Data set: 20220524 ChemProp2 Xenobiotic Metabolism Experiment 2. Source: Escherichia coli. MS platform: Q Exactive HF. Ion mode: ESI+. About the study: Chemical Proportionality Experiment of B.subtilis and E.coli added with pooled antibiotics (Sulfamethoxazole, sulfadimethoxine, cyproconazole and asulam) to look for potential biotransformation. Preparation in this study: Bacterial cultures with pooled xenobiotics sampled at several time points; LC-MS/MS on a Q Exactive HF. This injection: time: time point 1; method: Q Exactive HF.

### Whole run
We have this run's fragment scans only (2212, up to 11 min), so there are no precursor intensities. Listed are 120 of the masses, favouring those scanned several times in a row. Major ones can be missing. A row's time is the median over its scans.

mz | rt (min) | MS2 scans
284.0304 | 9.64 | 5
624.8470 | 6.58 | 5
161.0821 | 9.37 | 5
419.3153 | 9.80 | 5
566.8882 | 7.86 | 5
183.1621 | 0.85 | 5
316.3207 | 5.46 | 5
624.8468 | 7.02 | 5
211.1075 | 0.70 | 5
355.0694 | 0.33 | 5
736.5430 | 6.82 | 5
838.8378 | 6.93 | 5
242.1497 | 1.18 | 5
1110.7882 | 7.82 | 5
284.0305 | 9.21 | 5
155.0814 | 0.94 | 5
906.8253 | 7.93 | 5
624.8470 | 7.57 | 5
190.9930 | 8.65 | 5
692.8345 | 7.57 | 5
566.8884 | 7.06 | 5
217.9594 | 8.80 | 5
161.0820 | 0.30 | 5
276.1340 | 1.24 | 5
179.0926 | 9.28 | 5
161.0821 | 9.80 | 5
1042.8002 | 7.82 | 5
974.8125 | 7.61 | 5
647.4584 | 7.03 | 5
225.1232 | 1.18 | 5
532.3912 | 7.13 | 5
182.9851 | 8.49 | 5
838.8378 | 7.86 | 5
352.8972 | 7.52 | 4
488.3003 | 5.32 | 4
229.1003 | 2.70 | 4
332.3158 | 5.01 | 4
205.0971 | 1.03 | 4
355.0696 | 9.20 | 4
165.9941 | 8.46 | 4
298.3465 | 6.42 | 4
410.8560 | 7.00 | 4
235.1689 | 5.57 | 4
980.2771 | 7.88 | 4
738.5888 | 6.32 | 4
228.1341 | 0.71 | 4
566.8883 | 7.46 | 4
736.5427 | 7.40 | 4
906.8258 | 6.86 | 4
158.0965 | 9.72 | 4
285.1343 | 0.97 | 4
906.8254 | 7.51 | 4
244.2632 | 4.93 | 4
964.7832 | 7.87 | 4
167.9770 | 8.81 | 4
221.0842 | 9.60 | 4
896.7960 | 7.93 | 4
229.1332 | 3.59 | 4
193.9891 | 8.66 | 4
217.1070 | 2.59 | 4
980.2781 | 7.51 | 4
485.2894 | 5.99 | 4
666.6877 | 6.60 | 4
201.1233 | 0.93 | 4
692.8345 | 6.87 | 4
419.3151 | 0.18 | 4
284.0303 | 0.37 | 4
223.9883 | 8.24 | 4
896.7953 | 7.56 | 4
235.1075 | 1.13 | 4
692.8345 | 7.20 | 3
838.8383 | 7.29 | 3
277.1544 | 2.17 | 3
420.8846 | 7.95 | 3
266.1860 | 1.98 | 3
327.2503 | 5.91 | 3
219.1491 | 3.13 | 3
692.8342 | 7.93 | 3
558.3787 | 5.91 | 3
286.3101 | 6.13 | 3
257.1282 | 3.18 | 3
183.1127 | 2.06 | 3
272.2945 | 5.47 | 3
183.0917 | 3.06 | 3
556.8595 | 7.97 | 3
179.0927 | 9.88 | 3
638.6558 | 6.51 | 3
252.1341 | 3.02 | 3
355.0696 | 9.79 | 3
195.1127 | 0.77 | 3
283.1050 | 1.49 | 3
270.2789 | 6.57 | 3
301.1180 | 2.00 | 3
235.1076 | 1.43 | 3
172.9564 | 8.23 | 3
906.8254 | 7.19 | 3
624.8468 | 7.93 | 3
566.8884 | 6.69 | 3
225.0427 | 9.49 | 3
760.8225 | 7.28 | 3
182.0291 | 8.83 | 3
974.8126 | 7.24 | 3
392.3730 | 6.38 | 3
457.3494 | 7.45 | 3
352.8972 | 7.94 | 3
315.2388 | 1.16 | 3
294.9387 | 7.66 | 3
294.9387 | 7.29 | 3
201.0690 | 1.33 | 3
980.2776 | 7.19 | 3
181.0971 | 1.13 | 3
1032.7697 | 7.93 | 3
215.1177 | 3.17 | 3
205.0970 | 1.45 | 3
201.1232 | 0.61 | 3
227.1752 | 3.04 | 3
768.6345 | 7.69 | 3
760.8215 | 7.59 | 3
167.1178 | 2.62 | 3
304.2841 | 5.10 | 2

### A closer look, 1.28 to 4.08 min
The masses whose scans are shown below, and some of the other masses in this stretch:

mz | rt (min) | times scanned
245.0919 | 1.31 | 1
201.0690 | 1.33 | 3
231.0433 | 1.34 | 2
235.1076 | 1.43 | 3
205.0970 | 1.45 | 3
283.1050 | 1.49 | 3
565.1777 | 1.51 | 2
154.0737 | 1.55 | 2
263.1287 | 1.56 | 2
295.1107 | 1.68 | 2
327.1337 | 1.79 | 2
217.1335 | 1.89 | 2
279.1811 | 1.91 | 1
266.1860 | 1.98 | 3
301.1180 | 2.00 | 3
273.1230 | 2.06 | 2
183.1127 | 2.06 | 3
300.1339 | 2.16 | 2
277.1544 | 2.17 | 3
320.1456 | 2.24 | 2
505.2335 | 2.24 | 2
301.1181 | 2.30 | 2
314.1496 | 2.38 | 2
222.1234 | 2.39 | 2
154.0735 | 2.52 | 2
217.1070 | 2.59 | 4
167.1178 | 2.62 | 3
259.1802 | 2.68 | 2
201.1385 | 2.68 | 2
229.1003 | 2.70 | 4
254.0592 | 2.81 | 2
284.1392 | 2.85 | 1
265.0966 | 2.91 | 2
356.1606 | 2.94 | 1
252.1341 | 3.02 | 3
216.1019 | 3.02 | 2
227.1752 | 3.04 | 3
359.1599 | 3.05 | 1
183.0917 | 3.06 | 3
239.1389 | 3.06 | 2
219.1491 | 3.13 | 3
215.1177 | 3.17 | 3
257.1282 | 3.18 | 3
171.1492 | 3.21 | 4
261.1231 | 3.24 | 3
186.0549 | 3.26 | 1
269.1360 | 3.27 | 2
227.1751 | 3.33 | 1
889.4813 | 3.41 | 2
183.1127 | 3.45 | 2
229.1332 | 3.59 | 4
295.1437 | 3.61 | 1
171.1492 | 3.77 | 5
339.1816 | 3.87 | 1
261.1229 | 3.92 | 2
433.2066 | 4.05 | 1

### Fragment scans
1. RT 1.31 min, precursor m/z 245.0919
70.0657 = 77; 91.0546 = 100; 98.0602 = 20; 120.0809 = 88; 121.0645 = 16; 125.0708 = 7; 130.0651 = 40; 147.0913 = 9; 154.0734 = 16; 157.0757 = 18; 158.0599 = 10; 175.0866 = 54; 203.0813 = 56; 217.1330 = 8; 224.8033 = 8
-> Ion formula C13H13N2O3+; adduct and structure open. May be an in-source fragment.
Fragment ions: 203.0813 C11H11N2O2+ loss of C2H2O | 175.0866 C10H11N2O+ loss of C3H2O2 | 158.0599 C10H8NO+ loss of C3H5NO2 | 157.0757 C10H9N2+ loss of C3H4O3 | 154.0734 C7H10N2O2+• | 147.0913 C9H11N2+ loss of C4H2O3 | 130.0651 C9H8N+ | 125.0708 C6H9N2O+ | 121.0645 C8H9O+ | 120.0809 C8H10N+ | 98.0602 C5H8NO+ | 91.0546 C7H7+ | 70.0657 C4H8N+

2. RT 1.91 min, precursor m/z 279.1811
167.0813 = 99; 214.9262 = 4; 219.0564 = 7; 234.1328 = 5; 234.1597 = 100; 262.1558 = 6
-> Ion C14H23N4O2+; neutral C14H22N4O2, RDBE 6; structure open.
Fragment ions: 262.1558 C14H20N3O2+ loss of NH3 | 234.1597 C13H20N3O+ loss of CH3NO | 167.0813 C8H11N2O2+

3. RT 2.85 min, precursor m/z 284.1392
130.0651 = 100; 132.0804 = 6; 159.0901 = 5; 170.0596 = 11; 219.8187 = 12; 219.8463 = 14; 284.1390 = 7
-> [M+H]+, C16H17N3O2, O=C1NC(Cc2c[nH]c3ccccc23)C(=O)N2CCCC12, cyclo(L-Trp-L-Pro) [level 2].
Fragment ions: 284.1390 C16H18N3O2+ (precursor) | 170.0596 C11H8NO+ | 132.0804 C9H10N+ (piece *Cc1c[nH]c2ccccc12) | 130.0651 C9H8N+ indolylmethyl (quinolinium)

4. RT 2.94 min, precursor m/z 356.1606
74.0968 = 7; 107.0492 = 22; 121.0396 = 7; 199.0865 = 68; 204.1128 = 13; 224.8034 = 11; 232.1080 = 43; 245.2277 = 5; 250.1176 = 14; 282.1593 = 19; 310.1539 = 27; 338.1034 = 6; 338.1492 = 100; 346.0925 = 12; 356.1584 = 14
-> C19H22N3O4+; most likely C19H21N3O4 as [M+H]+. No structure assigned.
Fragment ions: 356.1584 C19H22N3O4+ (precursor) | 338.1492 C19H20N3O3+ loss of H2O | 282.1593 C17H20N3O+ loss of C2H2O3 | 232.1080 C12H14N3O2+ | 204.1128 C11H14N3O+ | 199.0865 C12H11N2O+ | 121.0396 C6H5N2O+ | 107.0492 C7H7O+ | 74.0968 C4H12N+

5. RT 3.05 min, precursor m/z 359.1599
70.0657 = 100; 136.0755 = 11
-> Ion formula C19H23N2O5+; adduct and structure open. Another ion of the same compound would help confirm this.
Fragment ions: 136.0755 C8H10NO+ | 70.0657 C4H8N+

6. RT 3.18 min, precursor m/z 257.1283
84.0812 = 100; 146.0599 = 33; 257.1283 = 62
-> Ion formula C15H17N2O2+; adduct and structure open.
Fragment ions: 257.1283 C15H17N2O2+ (precursor) | 146.0599 C9H8NO+ | 84.0812 C5H10N+

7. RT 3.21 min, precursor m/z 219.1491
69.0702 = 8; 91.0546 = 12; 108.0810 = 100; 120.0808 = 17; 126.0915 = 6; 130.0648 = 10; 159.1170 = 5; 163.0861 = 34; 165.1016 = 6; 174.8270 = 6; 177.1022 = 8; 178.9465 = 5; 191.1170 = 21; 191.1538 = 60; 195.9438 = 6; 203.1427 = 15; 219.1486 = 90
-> Ion formula C13H19N2O+; adduct and structure open.
Fragment ions: 219.1486 C13H19N2O+ (precursor) | 191.1538 C12H19N2+ loss of CO | 191.1170 C11H15N2O+ loss of C2H4 | 177.1022 C10H13N2O+ loss of C3H6 | 165.1016 C9H13N2O+ loss of C4H6 | 163.0861 C9H11N2O+ loss of C4H8 | 159.1170 C12H15+ loss of CH4N2O | 130.0648 C9H8N+ loss of C4H11NO | 126.0915 C7H12NO+ loss of C6H7N | 120.0808 C8H10N+ loss of C5H9NO | 108.0810 C7H10N+ | 91.0546 C7H7+ | 69.0702 C5H9+

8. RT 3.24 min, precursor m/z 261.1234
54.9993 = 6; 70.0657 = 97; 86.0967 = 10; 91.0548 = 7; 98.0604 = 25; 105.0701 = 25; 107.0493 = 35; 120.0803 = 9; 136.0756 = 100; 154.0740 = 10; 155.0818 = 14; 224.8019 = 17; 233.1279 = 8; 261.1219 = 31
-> Level 2: cyclo(tyrosyl-prolyl) | C14H16N2O3 | [M+H]+ | O=C1C(Cc2ccc(O)cc2)N=C(O)C2CCCN12.
Fragment ions: 261.1219 C14H17N2O3+ (precursor) | 233.1279 C13H17N2O2+ loss of CO | 155.0818 C7H11N2O2+ (piece *C1N=C(O)C2CCCN2C1=O) | 154.0740 C7H10N2O2+• | 136.0756 C8H10NO+ tyrosine immonium | 107.0493 C7H7O+ hydroxybenzyl | 98.0604 C5H8NO+ | 70.0657 C4H8N+ pyrrolinium (proline/pyrrolidine immonium)

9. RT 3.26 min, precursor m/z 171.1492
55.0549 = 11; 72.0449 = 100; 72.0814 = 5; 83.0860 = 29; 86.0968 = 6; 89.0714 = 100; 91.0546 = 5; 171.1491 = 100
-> C9H19N2O+; most likely C9H18N2O as [M+H]+. No structure assigned.
Structure candidates for C9H18N2O [M+H]+, most likely first: 0.38 3-Cyclohexyl-1,1-dimethylurea, CN(C)C(=O)NC1CCCCC1 | 0.62 none of these
Fragment ions: 171.1491 C9H19N2O+ (precursor) | 91.0546 C7H7+ | 89.0714 C3H9N2O+ loss of C6H10 | 86.0968 C5H12N+ loss of C4H7NO | 83.0860 C6H11+ loss of C3H8N2O | 72.0814 C4H10N+ loss of C5H9NO | 72.0449 C3H6NO+ loss of C6H13N | 55.0549 C4H7+

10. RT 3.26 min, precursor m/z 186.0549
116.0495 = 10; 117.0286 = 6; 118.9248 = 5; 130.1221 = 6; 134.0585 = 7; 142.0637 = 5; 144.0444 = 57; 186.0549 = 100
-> Ion formula C11H8NO2+; adduct and structure open. A better scan would help confirm this.
Fragment ions: 186.0549 C11H8NO2+ (precursor) | 144.0444 C9H6NO+ loss of C2H2O | 116.0495 C8H6N+ loss of C3H2O2

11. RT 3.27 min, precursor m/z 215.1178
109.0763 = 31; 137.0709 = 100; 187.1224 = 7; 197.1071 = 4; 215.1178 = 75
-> C13H15N2O+; most likely C13H14N2O as [M+H]+. No structure assigned.
Structure candidates for C13H14N2O [M+H]+, most likely first: 0.36 Butrepyrazinone, Cc1nc(Cc2ccccc2)c(=O)[nH]c1C | 0.04 6-benzyl-3,5-dimethyl-1H-pyrazin-2-one, Cc1nc(C)c(=O)[nH]c1Cc1ccccc1 | 0.60 none of these
Fragment ions: 215.1178 C13H15N2O+ (precursor) | 197.1071 C13H13N2+ loss of H2O | 187.1224 C12H15N2+ loss of CO | 137.0709 C7H9N2O+ loss of C6H6 | 109.0763 C6H9N2+

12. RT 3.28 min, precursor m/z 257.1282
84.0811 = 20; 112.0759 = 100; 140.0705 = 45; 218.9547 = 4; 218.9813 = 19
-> Ion formula C15H17N2O2+; adduct and structure open.
Fragment ions: 140.0705 C7H10NO2+ | 112.0759 C6H10NO+ | 84.0811 C5H10N+

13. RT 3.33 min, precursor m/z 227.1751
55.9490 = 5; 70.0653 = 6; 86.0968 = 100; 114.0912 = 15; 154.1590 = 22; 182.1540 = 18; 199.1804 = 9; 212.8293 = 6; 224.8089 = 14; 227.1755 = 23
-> C12H23N2O2+; most likely C12H22N2O2 as [M+H]+. No structure assigned.
Structure candidates for C12H22N2O2 [M+H]+, most likely first: 0.51 Cyclo(L-leucyl-leucyl), CC(C)CC1NC(=O)C(CC(C)C)NC1=O | 0.04 Cyclo-(Leu-Ile), CCC(C)C1N=C(O)C(CC(C)C)N=C1O | 0.45 none of these
Fragment ions: 227.1755 C12H23N2O2+ (precursor) | 199.1804 C11H23N2O+ loss of CO | 182.1540 C11H20NO+ loss of CH3NO | 154.1590 C10H20N+ loss of C2H3NO2 | 114.0912 C6H12NO+ | 86.0968 C5H12N+ | 70.0653 C4H8N+

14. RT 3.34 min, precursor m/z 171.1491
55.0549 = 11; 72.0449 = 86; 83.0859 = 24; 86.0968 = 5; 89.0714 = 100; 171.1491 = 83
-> C9H19N2O+; most likely C9H18N2O as [M+H]+. No structure assigned.
Structure candidates for C9H18N2O [M+H]+, most likely first: 0.38 3-Cyclohexyl-1,1-dimethylurea, CN(C)C(=O)NC1CCCCC1 | 0.62 none of these
Fragment ions: 171.1491 C9H19N2O+ (precursor) | 89.0714 C3H9N2O+ loss of C6H10 | 86.0968 C5H12N+ loss of C4H7NO | 83.0859 C6H11+ loss of C3H8N2O | 72.0449 C3H6NO+ loss of C6H13N | 55.0549 C4H7+

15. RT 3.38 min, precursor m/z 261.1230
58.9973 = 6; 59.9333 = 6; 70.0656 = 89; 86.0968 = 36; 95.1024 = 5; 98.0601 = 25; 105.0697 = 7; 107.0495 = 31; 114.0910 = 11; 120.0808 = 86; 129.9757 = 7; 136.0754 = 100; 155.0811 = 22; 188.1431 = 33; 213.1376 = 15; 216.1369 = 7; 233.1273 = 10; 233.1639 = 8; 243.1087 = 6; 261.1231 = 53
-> Ion formula C14H17N2O3+; adduct and structure open.
Fragment ions: 261.1231 C14H17N2O3+ (precursor) | 155.0811 C7H11N2O2+ | 136.0754 C8H10NO+ | 120.0808 C8H10N+ | 114.0910 C6H12NO+ | 107.0495 C7H7O+ | 105.0697 C8H9+ | 98.0601 C5H8NO+ | 86.0968 C5H12N+ | 70.0656 C4H8N+

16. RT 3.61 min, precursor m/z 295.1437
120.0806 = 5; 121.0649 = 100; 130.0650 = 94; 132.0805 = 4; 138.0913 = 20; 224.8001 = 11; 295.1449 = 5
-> Ion formula C18H19N2O2+; adduct and structure open. Likely class: Indoles and derivatives.
Fragment ions: 295.1449 C18H19N2O2+ (precursor) | 138.0913 C8H12NO+ | 132.0805 C9H10N+ | 130.0650 C9H8N+ | 121.0649 C8H9O+ | 120.0806 C8H10N+

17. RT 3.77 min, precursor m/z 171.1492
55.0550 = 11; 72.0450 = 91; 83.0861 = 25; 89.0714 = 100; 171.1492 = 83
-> C9H19N2O+; most likely C9H18N2O as [M+H]+. No structure assigned.
Structure candidates for C9H18N2O [M+H]+, most likely first: 0.38 3-Cyclohexyl-1,1-dimethylurea, CN(C)C(=O)NC1CCCCC1 | 0.62 none of these
Fragment ions: 171.1492 C9H19N2O+ (precursor) | 89.0714 C3H9N2O+ loss of C6H10 | 83.0861 C6H11+ loss of C3H8N2O | 72.0450 C3H6NO+ loss of C6H13N | 55.0550 C4H7+

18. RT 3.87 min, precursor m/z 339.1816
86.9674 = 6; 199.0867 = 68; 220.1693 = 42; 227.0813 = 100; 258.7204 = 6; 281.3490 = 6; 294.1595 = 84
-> C19H23N4O2+; most likely C19H22N4O2 as [M+H]+. No structure assigned.
Structure candidates for C19H22N4O2 [M+H]+, most likely first: 0.07 Cc1nc(C(=O)NC(CC(C)C)C(N)=O)cc2c1[nH]c1ccccc12 (in silico) | 0.06 CCC(C)C(NC(=O)c1cc2c([nH]c3ccccc32)c(C)n1)C(N)=O (in silico) | 0.87 none of these
Fragment ions: 294.1595 C18H20N3O+ loss of CH3NO | 227.0813 C13H11N2O2+ | 199.0867 C12H11N2O+

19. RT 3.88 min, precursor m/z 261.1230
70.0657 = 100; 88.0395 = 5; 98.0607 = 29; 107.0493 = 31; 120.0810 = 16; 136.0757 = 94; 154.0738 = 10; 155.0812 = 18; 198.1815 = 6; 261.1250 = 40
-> cyclo(tyrosyl-prolyl), C14H16N2O3, [M+H]+, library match (level 2). SMILES O=C1C(Cc2ccc(O)cc2)N=C(O)C2CCCN12.
Fragment ions: 261.1250 C14H17N2O3+ (precursor) | 155.0812 C7H11N2O2+ (piece *C1N=C(O)C2CCCN2C1=O) | 136.0757 C8H10NO+ tyrosine immonium | 107.0493 C7H7O+ hydroxybenzyl | 98.0607 C5H8NO+ | 70.0657 C4H8N+ pyrrolinium (proline/pyrrolidine immonium)

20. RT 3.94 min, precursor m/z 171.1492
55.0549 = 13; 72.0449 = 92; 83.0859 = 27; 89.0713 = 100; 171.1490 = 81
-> C9H19N2O+; most likely C9H18N2O as [M+H]+. No structure assigned.
Structure candidates for C9H18N2O [M+H]+, most likely first: 0.28 3-Cyclohexyl-1,1-dimethylurea, CN(C)C(=O)NC1CCCCC1 | 0.72 none of these
Fragment ions: 171.1490 C9H19N2O+ (precursor) | 89.0713 C3H9N2O+ loss of C6H10 | 83.0859 C6H11+ loss of C3H8N2O | 72.0449 C3H6NO+ loss of C6H13N | 55.0549 C4H7+

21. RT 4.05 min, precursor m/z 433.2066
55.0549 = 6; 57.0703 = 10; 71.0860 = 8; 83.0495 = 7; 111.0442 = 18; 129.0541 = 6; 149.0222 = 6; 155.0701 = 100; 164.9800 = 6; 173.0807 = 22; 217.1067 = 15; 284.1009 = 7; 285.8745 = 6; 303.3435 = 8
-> Tentatively 1,4,7,14,17,20-hexaoxacyclohexacosane-8,13,21,26-tetrone, O=C1CCCCC(=O)OCCOCCOC(=O)CCCCC(=O)OCCOCCO1 (C20H32O10, [M+H]+). Likely class: Carboxylic acids and derivatives.
Structure candidates for C20H32O10 [M+H]+, most likely first: 0.62 1,4,7,14,17,20-hexaoxacyclohexacosane-8,13,21,26-tetrone, O=C1CCCCC(=O)OCCOCCOC(=O)CCCCC(=O)OCCOCCO1 | 0.38 none of these
Fragment ions: 217.1067 C10H17O5+ | 173.0807 C8H13O4+ | 155.0701 C8H11O3+ | 129.0541 C6H9O3+ | 111.0442 C6H7O2+ | 83.0495 C5H7O+ | 71.0860 C5H11+ | 57.0703 C4H9+ | 55.0549 C4H7+

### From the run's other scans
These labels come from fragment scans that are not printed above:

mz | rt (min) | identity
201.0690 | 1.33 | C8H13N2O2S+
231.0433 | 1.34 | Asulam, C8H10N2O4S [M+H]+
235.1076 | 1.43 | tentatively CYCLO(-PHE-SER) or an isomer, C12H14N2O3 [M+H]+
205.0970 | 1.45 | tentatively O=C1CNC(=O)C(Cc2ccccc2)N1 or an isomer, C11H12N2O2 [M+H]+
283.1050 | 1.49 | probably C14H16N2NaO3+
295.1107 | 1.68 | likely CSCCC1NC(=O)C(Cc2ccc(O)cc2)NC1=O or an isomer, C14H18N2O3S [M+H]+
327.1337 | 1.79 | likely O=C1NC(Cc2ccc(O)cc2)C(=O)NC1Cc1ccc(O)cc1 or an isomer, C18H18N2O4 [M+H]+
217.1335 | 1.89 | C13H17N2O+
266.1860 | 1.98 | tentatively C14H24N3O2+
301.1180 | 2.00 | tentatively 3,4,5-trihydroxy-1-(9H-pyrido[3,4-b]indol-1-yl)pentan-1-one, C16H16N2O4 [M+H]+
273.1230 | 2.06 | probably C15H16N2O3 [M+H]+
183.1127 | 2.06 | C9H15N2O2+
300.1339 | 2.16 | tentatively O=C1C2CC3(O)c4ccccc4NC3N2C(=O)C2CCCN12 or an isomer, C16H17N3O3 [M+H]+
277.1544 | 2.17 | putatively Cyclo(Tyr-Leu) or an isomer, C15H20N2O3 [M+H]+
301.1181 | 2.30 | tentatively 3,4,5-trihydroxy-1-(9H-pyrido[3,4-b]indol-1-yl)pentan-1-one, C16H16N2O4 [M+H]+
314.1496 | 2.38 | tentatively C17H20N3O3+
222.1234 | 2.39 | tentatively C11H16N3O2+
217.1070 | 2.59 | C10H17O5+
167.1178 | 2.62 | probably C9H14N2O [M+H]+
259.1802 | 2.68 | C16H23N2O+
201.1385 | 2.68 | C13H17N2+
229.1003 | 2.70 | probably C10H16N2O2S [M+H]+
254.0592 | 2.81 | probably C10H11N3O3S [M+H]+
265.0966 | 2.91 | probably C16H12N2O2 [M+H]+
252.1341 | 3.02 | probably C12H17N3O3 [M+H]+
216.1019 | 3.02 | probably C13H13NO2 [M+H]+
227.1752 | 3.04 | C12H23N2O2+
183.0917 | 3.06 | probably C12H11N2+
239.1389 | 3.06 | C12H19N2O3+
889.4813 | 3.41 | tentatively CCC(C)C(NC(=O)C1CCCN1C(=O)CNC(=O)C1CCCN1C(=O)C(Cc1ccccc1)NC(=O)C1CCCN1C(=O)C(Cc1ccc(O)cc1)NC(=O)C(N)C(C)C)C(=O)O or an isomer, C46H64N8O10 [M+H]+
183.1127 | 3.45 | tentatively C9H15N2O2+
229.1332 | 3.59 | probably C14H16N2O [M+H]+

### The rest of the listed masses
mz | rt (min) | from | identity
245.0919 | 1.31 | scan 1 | C13H13N2O3+
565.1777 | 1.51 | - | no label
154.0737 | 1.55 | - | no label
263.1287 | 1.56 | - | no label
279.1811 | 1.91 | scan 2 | C14H23N4O2+
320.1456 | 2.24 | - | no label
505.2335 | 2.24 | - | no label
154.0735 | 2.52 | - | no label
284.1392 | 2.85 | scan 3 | putatively cyclo(L-Trp-L-Pro), C16H17N3O2 [M+H]+
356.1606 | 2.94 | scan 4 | probably C19H21N3O4 [M+H]+
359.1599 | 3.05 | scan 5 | probably C19H23N2O5+
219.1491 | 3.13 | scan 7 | C13H19N2O+
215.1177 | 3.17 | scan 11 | probably C13H14N2O [M+H]+
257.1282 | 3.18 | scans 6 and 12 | C15H17N2O2+
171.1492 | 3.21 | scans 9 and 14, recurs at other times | probably C9H18N2O [M+H]+ (perhaps background, or a peak's tail)
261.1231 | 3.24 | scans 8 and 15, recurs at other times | putatively cyclo(tyrosyl-prolyl), C14H16N2O3 [M+H]+ (perhaps background, or a peak's tail)
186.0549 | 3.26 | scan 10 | probably C11H8NO2+
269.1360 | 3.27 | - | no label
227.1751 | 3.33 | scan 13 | probably C12H22N2O2 [M+H]+
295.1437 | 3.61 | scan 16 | C18H19N2O2+
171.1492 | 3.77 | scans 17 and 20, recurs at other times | probably C9H18N2O [M+H]+ (perhaps background, or a peak's tail)
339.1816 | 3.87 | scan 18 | probably C19H22N4O2 [M+H]+
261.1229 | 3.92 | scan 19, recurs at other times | putatively cyclo(tyrosyl-prolyl), C14H16N2O3 [M+H]+ (perhaps background, or a peak's tail)
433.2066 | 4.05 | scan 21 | tentatively 1,4,7,14,17,20-hexaoxacyclohexacosane-8,13,21,26-tetrone, C20H32O10 [M+H]+, usually a lab contaminant